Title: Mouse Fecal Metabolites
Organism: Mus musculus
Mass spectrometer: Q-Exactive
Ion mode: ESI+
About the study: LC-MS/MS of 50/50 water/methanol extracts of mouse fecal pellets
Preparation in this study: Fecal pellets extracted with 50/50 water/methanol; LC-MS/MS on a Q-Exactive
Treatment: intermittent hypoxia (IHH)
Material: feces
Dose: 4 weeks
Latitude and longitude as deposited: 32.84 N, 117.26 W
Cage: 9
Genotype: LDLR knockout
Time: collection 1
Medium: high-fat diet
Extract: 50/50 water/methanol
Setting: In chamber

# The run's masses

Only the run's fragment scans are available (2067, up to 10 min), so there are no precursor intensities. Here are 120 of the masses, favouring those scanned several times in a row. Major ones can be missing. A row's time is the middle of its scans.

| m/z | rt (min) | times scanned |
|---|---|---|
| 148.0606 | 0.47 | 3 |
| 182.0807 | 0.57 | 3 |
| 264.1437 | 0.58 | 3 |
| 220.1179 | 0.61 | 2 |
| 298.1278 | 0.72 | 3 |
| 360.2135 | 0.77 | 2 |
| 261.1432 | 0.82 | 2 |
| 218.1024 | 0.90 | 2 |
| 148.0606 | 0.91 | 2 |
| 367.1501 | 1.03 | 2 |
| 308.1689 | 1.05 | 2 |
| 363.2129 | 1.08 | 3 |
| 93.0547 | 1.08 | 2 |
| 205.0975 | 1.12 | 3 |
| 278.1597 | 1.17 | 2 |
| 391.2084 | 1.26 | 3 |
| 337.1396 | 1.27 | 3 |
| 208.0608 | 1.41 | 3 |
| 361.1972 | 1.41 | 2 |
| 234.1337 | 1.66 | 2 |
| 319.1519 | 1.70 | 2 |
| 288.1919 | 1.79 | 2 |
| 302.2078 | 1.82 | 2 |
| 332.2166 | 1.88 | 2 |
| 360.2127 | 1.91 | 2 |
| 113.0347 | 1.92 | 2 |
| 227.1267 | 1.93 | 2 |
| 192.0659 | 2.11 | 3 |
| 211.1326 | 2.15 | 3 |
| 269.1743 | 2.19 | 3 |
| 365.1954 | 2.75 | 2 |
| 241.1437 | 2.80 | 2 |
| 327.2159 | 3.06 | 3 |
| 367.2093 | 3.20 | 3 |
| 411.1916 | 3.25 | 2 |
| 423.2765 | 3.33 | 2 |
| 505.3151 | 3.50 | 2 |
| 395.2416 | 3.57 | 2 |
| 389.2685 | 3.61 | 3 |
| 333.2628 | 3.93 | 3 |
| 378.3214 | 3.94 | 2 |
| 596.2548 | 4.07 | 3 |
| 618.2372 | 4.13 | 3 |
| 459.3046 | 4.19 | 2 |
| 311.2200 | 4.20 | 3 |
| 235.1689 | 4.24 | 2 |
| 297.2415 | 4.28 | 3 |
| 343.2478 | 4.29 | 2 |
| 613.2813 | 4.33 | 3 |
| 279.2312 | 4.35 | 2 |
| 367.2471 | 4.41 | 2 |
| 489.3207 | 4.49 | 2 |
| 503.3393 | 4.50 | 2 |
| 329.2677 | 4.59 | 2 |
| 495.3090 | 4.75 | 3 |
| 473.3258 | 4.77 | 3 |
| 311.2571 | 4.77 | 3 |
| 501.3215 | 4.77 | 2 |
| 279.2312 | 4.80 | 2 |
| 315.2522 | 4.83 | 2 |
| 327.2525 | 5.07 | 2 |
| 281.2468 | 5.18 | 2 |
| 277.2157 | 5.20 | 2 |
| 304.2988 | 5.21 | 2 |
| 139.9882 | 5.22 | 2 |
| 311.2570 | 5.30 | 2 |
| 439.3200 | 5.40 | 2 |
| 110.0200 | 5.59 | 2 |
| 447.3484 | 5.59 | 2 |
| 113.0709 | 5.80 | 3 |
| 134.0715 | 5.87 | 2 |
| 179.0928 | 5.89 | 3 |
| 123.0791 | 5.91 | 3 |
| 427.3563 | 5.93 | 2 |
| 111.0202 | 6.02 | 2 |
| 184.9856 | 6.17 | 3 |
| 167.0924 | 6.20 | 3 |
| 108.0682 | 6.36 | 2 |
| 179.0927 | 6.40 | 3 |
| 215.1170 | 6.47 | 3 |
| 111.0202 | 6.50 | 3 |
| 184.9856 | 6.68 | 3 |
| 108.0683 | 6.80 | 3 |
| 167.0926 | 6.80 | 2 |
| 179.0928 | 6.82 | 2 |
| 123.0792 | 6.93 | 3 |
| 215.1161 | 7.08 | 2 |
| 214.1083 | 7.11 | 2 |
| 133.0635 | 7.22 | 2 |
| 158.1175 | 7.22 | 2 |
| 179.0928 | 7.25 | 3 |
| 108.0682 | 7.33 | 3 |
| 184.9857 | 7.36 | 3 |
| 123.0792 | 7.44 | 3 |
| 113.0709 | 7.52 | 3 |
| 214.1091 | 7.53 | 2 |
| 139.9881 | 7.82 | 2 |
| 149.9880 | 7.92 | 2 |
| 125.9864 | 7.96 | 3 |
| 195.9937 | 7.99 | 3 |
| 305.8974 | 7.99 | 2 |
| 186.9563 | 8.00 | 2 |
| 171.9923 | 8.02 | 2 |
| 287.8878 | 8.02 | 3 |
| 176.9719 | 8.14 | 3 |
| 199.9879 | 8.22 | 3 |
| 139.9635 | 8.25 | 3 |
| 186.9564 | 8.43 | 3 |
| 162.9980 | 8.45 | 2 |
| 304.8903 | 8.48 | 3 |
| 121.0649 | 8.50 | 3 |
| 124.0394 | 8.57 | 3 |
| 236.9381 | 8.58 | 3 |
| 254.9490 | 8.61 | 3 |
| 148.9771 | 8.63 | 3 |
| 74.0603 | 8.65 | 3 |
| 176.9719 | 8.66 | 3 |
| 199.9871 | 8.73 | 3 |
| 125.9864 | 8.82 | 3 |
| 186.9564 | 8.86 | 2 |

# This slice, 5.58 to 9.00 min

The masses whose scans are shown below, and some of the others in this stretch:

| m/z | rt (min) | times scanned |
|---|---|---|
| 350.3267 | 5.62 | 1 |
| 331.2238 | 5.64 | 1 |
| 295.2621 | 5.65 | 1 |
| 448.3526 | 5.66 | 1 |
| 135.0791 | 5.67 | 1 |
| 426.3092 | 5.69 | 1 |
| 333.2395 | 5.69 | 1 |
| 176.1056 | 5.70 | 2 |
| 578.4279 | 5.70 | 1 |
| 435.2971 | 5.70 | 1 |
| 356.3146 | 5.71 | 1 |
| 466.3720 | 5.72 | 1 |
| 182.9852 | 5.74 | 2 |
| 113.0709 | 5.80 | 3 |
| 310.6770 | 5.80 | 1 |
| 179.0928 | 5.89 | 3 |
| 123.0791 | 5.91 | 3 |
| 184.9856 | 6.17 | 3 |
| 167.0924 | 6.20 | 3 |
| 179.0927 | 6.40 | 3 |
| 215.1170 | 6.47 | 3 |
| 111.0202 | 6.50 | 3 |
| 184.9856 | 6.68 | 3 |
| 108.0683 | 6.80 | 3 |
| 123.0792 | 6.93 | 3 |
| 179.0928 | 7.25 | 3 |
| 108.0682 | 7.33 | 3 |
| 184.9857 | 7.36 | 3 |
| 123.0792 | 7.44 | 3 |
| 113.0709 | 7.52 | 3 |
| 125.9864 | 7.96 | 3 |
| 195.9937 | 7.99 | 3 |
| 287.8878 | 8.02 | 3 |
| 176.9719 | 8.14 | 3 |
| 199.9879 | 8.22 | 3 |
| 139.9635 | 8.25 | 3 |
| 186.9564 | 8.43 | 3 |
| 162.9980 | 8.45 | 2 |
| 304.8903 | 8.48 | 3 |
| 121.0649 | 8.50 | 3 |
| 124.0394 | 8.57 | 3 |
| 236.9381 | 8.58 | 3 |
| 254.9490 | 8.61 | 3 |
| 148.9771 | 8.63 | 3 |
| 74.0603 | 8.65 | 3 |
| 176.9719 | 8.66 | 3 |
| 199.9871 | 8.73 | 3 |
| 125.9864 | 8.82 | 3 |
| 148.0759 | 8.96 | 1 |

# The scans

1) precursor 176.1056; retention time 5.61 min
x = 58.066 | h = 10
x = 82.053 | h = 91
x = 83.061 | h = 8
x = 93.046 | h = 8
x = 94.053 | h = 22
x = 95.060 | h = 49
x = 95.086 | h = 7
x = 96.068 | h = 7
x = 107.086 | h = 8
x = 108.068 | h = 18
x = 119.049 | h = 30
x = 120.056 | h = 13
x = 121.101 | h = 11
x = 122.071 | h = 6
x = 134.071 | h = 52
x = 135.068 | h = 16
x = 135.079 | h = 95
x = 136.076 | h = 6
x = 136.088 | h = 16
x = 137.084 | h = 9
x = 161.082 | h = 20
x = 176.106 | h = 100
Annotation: Ion formula probably C11H14NO+. This scan alone may not settle the call.
Assigned peaks:
58.066: C3H8N+
95.086: C7H11+ loss of C4H3NO
107.086: C8H11+ loss of C3H3NO
119.049: C8H7O+ loss of C3H7N
121.101: C9H13+ loss of C2HNO
135.079: C9H11O+ loss of C2H3N
136.076: C8H10NO+ loss of C3H4
176.106: C11H14NO+ (precursor)

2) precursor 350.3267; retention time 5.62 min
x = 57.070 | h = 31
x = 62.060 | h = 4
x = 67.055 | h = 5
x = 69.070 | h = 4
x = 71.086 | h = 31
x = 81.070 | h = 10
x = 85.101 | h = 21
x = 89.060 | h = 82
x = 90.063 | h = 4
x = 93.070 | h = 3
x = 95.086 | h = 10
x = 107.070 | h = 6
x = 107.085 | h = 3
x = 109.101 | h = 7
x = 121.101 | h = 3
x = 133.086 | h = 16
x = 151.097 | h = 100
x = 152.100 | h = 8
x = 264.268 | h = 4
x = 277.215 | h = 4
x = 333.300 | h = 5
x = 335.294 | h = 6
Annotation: Tentatively 2-[2-(2-tridecoxyethoxy)ethoxy]ethanol, CCCCCCCCCCCCCOCCOCCOCCO or a related isomer (C19H40O4, [M+NH4]+).
Assigned peaks:
57.070: C4H9+
67.055: C5H7+
69.070: C5H9+
71.086: C5H11+
81.070: C6H9+
85.101: C6H13+
95.086: C7H11+
107.070: C4H11O3+
109.101: C8H13+
151.097: C6H15O4+
264.268: C18H34N+
333.300: C19H41O4+ loss of NH3

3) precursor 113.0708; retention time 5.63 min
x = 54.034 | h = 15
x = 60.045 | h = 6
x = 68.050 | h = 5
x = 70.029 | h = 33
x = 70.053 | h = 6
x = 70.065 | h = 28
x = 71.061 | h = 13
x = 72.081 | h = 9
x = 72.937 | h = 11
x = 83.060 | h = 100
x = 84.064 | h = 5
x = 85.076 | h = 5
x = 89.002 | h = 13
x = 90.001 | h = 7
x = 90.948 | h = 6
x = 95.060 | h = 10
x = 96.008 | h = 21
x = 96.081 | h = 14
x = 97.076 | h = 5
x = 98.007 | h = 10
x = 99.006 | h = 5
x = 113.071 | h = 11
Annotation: C5H9N2O+; most likely C5H8N2O as [M+H]+. No structure assigned.
Assigned peaks:
54.034: C3H4N+ loss of C2H5NO
60.045: C2H6NO+ loss of C3H3N
68.050: C4H6N+ loss of CH3NO
70.029: C3H4NO+ loss of C2H5N
70.065: C4H8N+ loss of HNCO
71.061: C3H7N2+ loss of C2H2O
83.060: C4H7N2+ loss of CH2O
85.076: C4H9N2+ loss of CO
95.060: C5H7N2+ loss of H2O
113.071: C5H9N2O+ (precursor)

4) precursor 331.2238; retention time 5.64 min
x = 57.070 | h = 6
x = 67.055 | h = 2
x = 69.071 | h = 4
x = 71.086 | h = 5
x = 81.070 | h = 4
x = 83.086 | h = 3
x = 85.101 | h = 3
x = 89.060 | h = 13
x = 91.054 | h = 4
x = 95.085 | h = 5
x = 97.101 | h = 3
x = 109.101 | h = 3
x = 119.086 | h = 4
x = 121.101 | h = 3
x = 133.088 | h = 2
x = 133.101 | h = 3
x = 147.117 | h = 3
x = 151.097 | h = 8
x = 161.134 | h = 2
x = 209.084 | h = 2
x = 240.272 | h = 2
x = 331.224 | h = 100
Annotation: A weak lead: FA 18:3;O methyl ester, C19H32O3, [M+Na]+. This ion alone may not settle the call.
Assigned peaks:
57.070: C4H9+
67.055: C5H7+
69.071: C5H9+
71.086: C5H11+
81.070: C6H9+
83.086: C6H11+
85.101: C6H13+
91.054: C7H7+
95.085: C7H11+
97.101: C7H13+
109.101: C8H13+
119.086: C9H11+
121.101: C9H13+
133.101: C10H13+
147.117: C11H15+
331.224: C19H32NaO3+ (precursor)

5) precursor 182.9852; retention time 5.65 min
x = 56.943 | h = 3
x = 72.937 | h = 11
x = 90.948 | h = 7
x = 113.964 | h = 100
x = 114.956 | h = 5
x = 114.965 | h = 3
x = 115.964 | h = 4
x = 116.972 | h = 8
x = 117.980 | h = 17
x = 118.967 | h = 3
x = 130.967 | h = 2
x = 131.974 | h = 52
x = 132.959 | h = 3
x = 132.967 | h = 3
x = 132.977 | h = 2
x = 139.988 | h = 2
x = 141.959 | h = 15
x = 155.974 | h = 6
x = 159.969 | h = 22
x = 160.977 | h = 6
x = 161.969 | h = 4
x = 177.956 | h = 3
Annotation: Reads as inorganic or metal-containing ion.

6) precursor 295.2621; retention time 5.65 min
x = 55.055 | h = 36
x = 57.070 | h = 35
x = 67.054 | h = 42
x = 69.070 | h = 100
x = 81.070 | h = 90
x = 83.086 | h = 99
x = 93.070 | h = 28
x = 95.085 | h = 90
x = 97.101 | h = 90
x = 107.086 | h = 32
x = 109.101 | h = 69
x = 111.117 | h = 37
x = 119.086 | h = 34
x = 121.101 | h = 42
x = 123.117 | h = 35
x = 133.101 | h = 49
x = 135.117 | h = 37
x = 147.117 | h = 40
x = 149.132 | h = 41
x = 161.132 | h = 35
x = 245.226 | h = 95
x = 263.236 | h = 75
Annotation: A weak lead: FA 18:1;O methyl ester, C19H36O3, [M+H-H2O]+.
Assigned peaks:
55.055: C4H7+
57.070: C4H9+
67.054: C5H7+
69.070: C5H9+
81.070: C6H9+
83.086: C6H11+
93.070: C7H9+
95.085: C7H11+
97.101: C7H13+
107.086: C8H11+
109.101: C8H13+
111.117: C8H15+
119.086: C9H11+
121.101: C9H13+
123.117: C9H15+
133.101: C10H13+
135.117: C10H15+
147.117: C11H15+
149.132: C11H17+
161.132: C12H17+
245.226: C18H29+
263.236: C18H31O+ loss of CH4O

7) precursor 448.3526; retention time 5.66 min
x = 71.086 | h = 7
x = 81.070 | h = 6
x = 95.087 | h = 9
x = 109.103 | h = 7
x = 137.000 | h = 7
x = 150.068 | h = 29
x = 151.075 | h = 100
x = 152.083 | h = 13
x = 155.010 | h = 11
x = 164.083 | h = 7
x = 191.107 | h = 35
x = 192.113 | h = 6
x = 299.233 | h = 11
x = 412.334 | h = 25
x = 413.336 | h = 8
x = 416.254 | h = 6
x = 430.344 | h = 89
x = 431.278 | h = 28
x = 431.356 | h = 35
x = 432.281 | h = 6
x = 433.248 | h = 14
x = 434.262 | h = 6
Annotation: Mass differences fit H2O to 430.344, 2 H2O to 412.334. Ranked ion formulas (unconfirmed): C26H46N3O3+, score 0.86; C24H51NO4P+, score 0.13. The first would be C26H45N3O3 as [M+H]+. Under C26H46N3O3+: assigned product ions: 430.344 C26H44N3O2+, 412.334 C26H42N3O+, 299.233 C16H31N2O3+, 192.113 C10H14N3O+, 191.107 C12H15O2+, 151.075 C9H11O2+, 95.087 C7H11+, 81.070 C6H9+, 71.086 C5H11+. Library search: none.

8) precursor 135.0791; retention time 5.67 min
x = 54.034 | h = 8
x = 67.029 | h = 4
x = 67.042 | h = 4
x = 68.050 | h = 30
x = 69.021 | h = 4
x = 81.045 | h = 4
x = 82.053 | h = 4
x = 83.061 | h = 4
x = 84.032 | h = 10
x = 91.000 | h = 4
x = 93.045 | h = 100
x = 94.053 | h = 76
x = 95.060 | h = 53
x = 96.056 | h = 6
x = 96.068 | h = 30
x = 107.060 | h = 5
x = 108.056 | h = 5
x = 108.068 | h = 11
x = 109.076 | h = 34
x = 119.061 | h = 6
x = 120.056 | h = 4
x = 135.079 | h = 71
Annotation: Ion formula probably C9H11O+. This scan alone may not settle the call. Some main peaks are unassigned, so the spectrum may be mixed.

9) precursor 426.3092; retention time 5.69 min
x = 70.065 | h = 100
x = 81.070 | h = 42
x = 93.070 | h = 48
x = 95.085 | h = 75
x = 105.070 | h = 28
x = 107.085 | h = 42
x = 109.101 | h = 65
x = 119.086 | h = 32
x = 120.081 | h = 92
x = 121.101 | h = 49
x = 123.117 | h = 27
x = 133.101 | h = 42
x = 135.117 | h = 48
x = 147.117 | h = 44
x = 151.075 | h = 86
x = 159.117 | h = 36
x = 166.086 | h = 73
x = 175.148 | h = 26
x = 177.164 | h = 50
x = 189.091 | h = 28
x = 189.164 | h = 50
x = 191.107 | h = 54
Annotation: Small ions: 159.117 C12H15+, 147.117 C11H15+, 135.117 C10H15+, 133.101 C10H13+, 123.117 C9H15+, 121.101 C9H13+, 120.081 C8H10N+, 119.086 C9H11+, 109.101 C8H13+, 107.085 C8H11+, 105.070 C8H9+, 95.085 C7H11+, 93.070 C7H9+, 81.070 C6H9+, 70.065 C4H8N+. No formula scored well. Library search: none.

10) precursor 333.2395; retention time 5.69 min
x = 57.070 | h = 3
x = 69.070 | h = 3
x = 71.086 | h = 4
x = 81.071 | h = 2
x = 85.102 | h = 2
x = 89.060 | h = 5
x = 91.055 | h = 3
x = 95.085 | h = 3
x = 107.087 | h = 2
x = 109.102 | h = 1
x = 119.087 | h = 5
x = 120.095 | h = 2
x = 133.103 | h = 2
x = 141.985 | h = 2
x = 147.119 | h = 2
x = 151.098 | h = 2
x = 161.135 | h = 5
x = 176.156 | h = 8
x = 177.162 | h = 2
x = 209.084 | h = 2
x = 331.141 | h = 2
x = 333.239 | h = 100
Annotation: C19H34NaO3+; most likely C19H34O3 as [M+Na]+. No structure assigned. This scan alone may not settle the call.
Assigned peaks:
57.070: C4H9+
69.070: C5H9+
71.086: C5H11+
81.071: C6H9+
85.102: C6H13+
91.055: C7H7+
95.085: C7H11+
107.087: C8H11+
109.102: C8H13+
333.239: C19H34NaO3+ (precursor)

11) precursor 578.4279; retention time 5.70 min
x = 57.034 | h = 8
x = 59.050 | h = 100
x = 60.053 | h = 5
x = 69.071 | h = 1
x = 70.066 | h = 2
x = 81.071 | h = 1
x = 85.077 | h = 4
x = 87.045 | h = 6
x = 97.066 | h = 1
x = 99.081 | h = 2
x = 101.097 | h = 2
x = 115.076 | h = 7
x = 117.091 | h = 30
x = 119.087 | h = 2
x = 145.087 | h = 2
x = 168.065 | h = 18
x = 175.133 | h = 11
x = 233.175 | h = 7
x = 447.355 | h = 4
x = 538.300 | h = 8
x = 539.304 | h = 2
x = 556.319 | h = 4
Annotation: Small ions: 87.045 C4H7O2+, 59.050 C3H7O+, 57.034 C3H5O+. Ranked ion formulas (unconfirmed): C30H60NO9+, score 0.26. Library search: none.

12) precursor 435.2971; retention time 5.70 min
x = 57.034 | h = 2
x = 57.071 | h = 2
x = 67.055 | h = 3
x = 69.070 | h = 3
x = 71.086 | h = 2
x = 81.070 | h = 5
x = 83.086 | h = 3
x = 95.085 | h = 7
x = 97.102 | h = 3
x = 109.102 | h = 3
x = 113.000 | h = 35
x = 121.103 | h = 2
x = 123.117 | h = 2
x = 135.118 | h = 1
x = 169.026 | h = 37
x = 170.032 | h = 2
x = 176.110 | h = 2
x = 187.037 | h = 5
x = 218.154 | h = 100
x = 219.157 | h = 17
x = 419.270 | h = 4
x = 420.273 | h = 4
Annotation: Possibly a dimer of the ion at 218.154. Small ions: 95.085 C7H11+, 81.070 C6H9+. No formula scored well. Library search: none.

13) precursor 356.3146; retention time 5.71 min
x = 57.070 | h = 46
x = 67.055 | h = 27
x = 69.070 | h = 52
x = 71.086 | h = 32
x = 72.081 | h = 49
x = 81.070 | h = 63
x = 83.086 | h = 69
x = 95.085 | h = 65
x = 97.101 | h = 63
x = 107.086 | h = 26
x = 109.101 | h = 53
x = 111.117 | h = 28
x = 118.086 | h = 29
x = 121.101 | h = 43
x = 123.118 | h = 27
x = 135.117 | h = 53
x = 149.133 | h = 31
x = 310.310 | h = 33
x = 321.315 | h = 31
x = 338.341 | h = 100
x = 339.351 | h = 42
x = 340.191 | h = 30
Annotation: C21H42NO3+; most likely C21H41NO3 as [M+H]+. No structure assigned.
Assigned peaks:
57.070: C4H9+
67.055: C5H7+
69.070: C5H9+
71.086: C5H11+
72.081: C4H10N+
81.070: C6H9+
83.086: C6H11+
95.085: C7H11+
97.101: C7H13+
107.086: C8H11+
109.101: C8H13+
111.117: C8H15+
118.086: C5H12NO2+
121.101: C9H13+
135.117: C10H15+
149.133: C11H17+
310.310: C20H40NO+ loss of CH2O2

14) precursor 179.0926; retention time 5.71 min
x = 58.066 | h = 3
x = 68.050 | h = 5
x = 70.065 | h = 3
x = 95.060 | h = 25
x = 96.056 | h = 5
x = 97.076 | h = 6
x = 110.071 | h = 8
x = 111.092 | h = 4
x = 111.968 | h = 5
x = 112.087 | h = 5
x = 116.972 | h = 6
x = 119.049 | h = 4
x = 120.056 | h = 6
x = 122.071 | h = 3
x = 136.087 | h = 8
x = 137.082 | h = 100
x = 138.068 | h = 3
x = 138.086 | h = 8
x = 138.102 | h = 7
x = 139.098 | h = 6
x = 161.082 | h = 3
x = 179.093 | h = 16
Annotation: C8H11N4O+; most likely C8H10N4O as [M+H]+. No structure assigned.
Assigned peaks:
68.050: C4H6N+
95.060: C5H7N2+ loss of C3H4N2O
96.056: C4H6N3+ loss of C4H5NO
97.076: C5H9N2+ loss of C3H2N2O
110.071: C5H8N3+ loss of C3H3NO
112.087: C5H10N3+ loss of C3HNO
120.056: C6H6N3+ loss of C2H5NO
136.087: C7H10N3+ loss of HNCO
137.082: C6H9N4+ loss of C2H2O
179.093: C8H11N4O+ (precursor)

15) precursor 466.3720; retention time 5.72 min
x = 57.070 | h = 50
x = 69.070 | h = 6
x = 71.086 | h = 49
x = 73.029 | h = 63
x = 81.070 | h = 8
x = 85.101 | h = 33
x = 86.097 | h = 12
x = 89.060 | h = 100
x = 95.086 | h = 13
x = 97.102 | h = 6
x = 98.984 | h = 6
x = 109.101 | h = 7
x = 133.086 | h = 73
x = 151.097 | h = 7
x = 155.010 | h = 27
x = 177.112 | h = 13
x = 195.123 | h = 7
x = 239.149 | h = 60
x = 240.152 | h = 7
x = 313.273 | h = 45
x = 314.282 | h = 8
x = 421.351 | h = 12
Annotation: C24H52NO7+; most likely C24H48O7 as [M+NH4]+. No structure assigned. Class: Carboxylic acids and derivatives.
Assigned peaks:
57.070: C4H9+
69.070: C5H9+
71.086: C5H11+
73.029: C3H5O2+
81.070: C6H9+
85.101: C6H13+
95.086: C7H11+
97.102: C7H13+
109.101: C8H13+
151.097: C6H15O4+
195.123: C8H19O5+
239.149: C10H23O6+
421.351: C23H49O6+ loss of CH3NO
Possible structures for C24H48O7 [M+NH4]+ (probability):
CCCCCCCCCCCCCC(=O)OCCOCCOCCOCCOCCO, p=0.07
CCCCCCCCCCCCCOCCOCCOCCOCCOCCOC=O (in silico), p=0.07
CCCCCCCCCCCCOCCOCCOCCOCCOCCOC(C)=O, p=0.04
something else, p=0.82

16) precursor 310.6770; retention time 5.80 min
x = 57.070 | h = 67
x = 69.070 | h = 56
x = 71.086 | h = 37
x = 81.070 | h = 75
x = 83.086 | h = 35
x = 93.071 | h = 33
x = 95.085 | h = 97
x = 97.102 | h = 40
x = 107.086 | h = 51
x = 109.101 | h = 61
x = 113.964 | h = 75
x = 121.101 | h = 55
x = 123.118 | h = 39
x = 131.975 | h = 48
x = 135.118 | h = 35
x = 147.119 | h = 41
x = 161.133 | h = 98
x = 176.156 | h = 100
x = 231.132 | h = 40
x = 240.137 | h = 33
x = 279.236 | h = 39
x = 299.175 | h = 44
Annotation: Small ions: 109.101 C8H13+, 107.086 C8H11+, 97.102 C7H13+, 95.085 C7H11+, 93.071 C7H9+, 83.086 C6H11+, 81.070 C6H9+, 71.086 C5H11+, 69.070 C5H9+, 57.070 C4H9+. No formula scored well. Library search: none.

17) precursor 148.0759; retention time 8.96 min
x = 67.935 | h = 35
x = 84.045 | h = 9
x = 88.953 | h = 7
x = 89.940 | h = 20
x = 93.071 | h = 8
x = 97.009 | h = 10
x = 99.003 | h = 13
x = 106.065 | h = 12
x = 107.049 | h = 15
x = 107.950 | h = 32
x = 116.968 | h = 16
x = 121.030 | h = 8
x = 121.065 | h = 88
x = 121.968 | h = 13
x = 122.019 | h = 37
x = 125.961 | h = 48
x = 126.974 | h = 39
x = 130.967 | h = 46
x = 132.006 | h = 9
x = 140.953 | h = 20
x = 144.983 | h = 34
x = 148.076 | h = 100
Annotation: C9H10NO+; most likely C9H9NO as [M+H]+. No structure assigned. Some main peaks are unassigned, so the spectrum may be mixed.

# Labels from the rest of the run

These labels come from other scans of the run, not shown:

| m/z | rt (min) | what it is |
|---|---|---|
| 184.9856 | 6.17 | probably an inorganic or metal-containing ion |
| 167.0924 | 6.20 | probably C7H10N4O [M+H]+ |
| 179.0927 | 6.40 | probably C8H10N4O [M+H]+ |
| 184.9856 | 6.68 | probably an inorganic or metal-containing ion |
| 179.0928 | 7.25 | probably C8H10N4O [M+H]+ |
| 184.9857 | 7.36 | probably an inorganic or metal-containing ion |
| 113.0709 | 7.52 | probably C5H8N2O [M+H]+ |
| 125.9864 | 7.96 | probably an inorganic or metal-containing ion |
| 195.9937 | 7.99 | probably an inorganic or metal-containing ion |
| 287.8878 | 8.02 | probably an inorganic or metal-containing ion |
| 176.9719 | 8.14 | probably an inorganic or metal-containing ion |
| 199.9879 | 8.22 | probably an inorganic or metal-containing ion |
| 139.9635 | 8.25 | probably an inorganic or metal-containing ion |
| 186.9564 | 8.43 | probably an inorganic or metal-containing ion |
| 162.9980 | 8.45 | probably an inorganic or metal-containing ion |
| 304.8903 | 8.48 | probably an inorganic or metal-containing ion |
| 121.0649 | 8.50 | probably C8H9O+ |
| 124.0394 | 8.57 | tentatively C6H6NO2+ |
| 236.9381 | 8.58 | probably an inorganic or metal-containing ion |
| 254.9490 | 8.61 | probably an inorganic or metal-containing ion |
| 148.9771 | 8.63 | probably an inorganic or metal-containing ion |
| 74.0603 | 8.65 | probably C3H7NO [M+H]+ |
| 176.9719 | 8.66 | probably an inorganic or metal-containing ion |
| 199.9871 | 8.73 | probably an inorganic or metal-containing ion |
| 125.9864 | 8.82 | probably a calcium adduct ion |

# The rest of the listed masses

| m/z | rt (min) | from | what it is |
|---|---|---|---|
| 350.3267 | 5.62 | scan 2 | tentatively 2-[2-(2-tridecoxyethoxy)ethoxy]ethanol or an isomer, C19H40O4 [M+NH4]+, usually a lab contaminant |
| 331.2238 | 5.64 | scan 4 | tentatively FA 18:3;O methyl ester, C19H32O3 [M+Na]+ |
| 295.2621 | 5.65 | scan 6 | tentatively FA 18:1;O methyl ester, C19H36O3 [M+H-H2O]+ |
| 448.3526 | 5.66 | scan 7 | unknown |
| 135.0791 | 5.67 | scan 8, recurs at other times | tentatively C9H11O+ (the spectrum may be mixed) (perhaps background, or a peak's tail) |
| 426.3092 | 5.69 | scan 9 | unknown |
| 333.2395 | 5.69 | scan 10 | probably C19H34O3 [M+Na]+ |
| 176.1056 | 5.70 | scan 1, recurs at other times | tentatively C11H14NO+ (perhaps background, or a peak's tail) |
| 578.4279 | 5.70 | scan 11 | unknown |
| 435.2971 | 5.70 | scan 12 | unknown |
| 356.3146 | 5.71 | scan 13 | probably C21H41NO3 [M+H]+ |
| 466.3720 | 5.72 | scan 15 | probably C24H48O7 [M+NH4]+ |
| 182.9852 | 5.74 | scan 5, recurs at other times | probably an inorganic or metal-containing ion (perhaps background, or a peak's tail) |
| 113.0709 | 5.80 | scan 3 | probably C5H8N2O [M+H]+ |
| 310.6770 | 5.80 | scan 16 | unknown |
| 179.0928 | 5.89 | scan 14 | probably C8H10N4O [M+H]+ |
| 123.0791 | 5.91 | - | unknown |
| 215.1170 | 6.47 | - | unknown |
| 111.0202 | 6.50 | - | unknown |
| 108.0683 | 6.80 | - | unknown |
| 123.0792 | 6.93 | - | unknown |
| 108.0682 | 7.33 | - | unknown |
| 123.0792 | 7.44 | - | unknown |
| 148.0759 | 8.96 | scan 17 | probably C9H9NO [M+H]+ (the spectrum may be mixed) |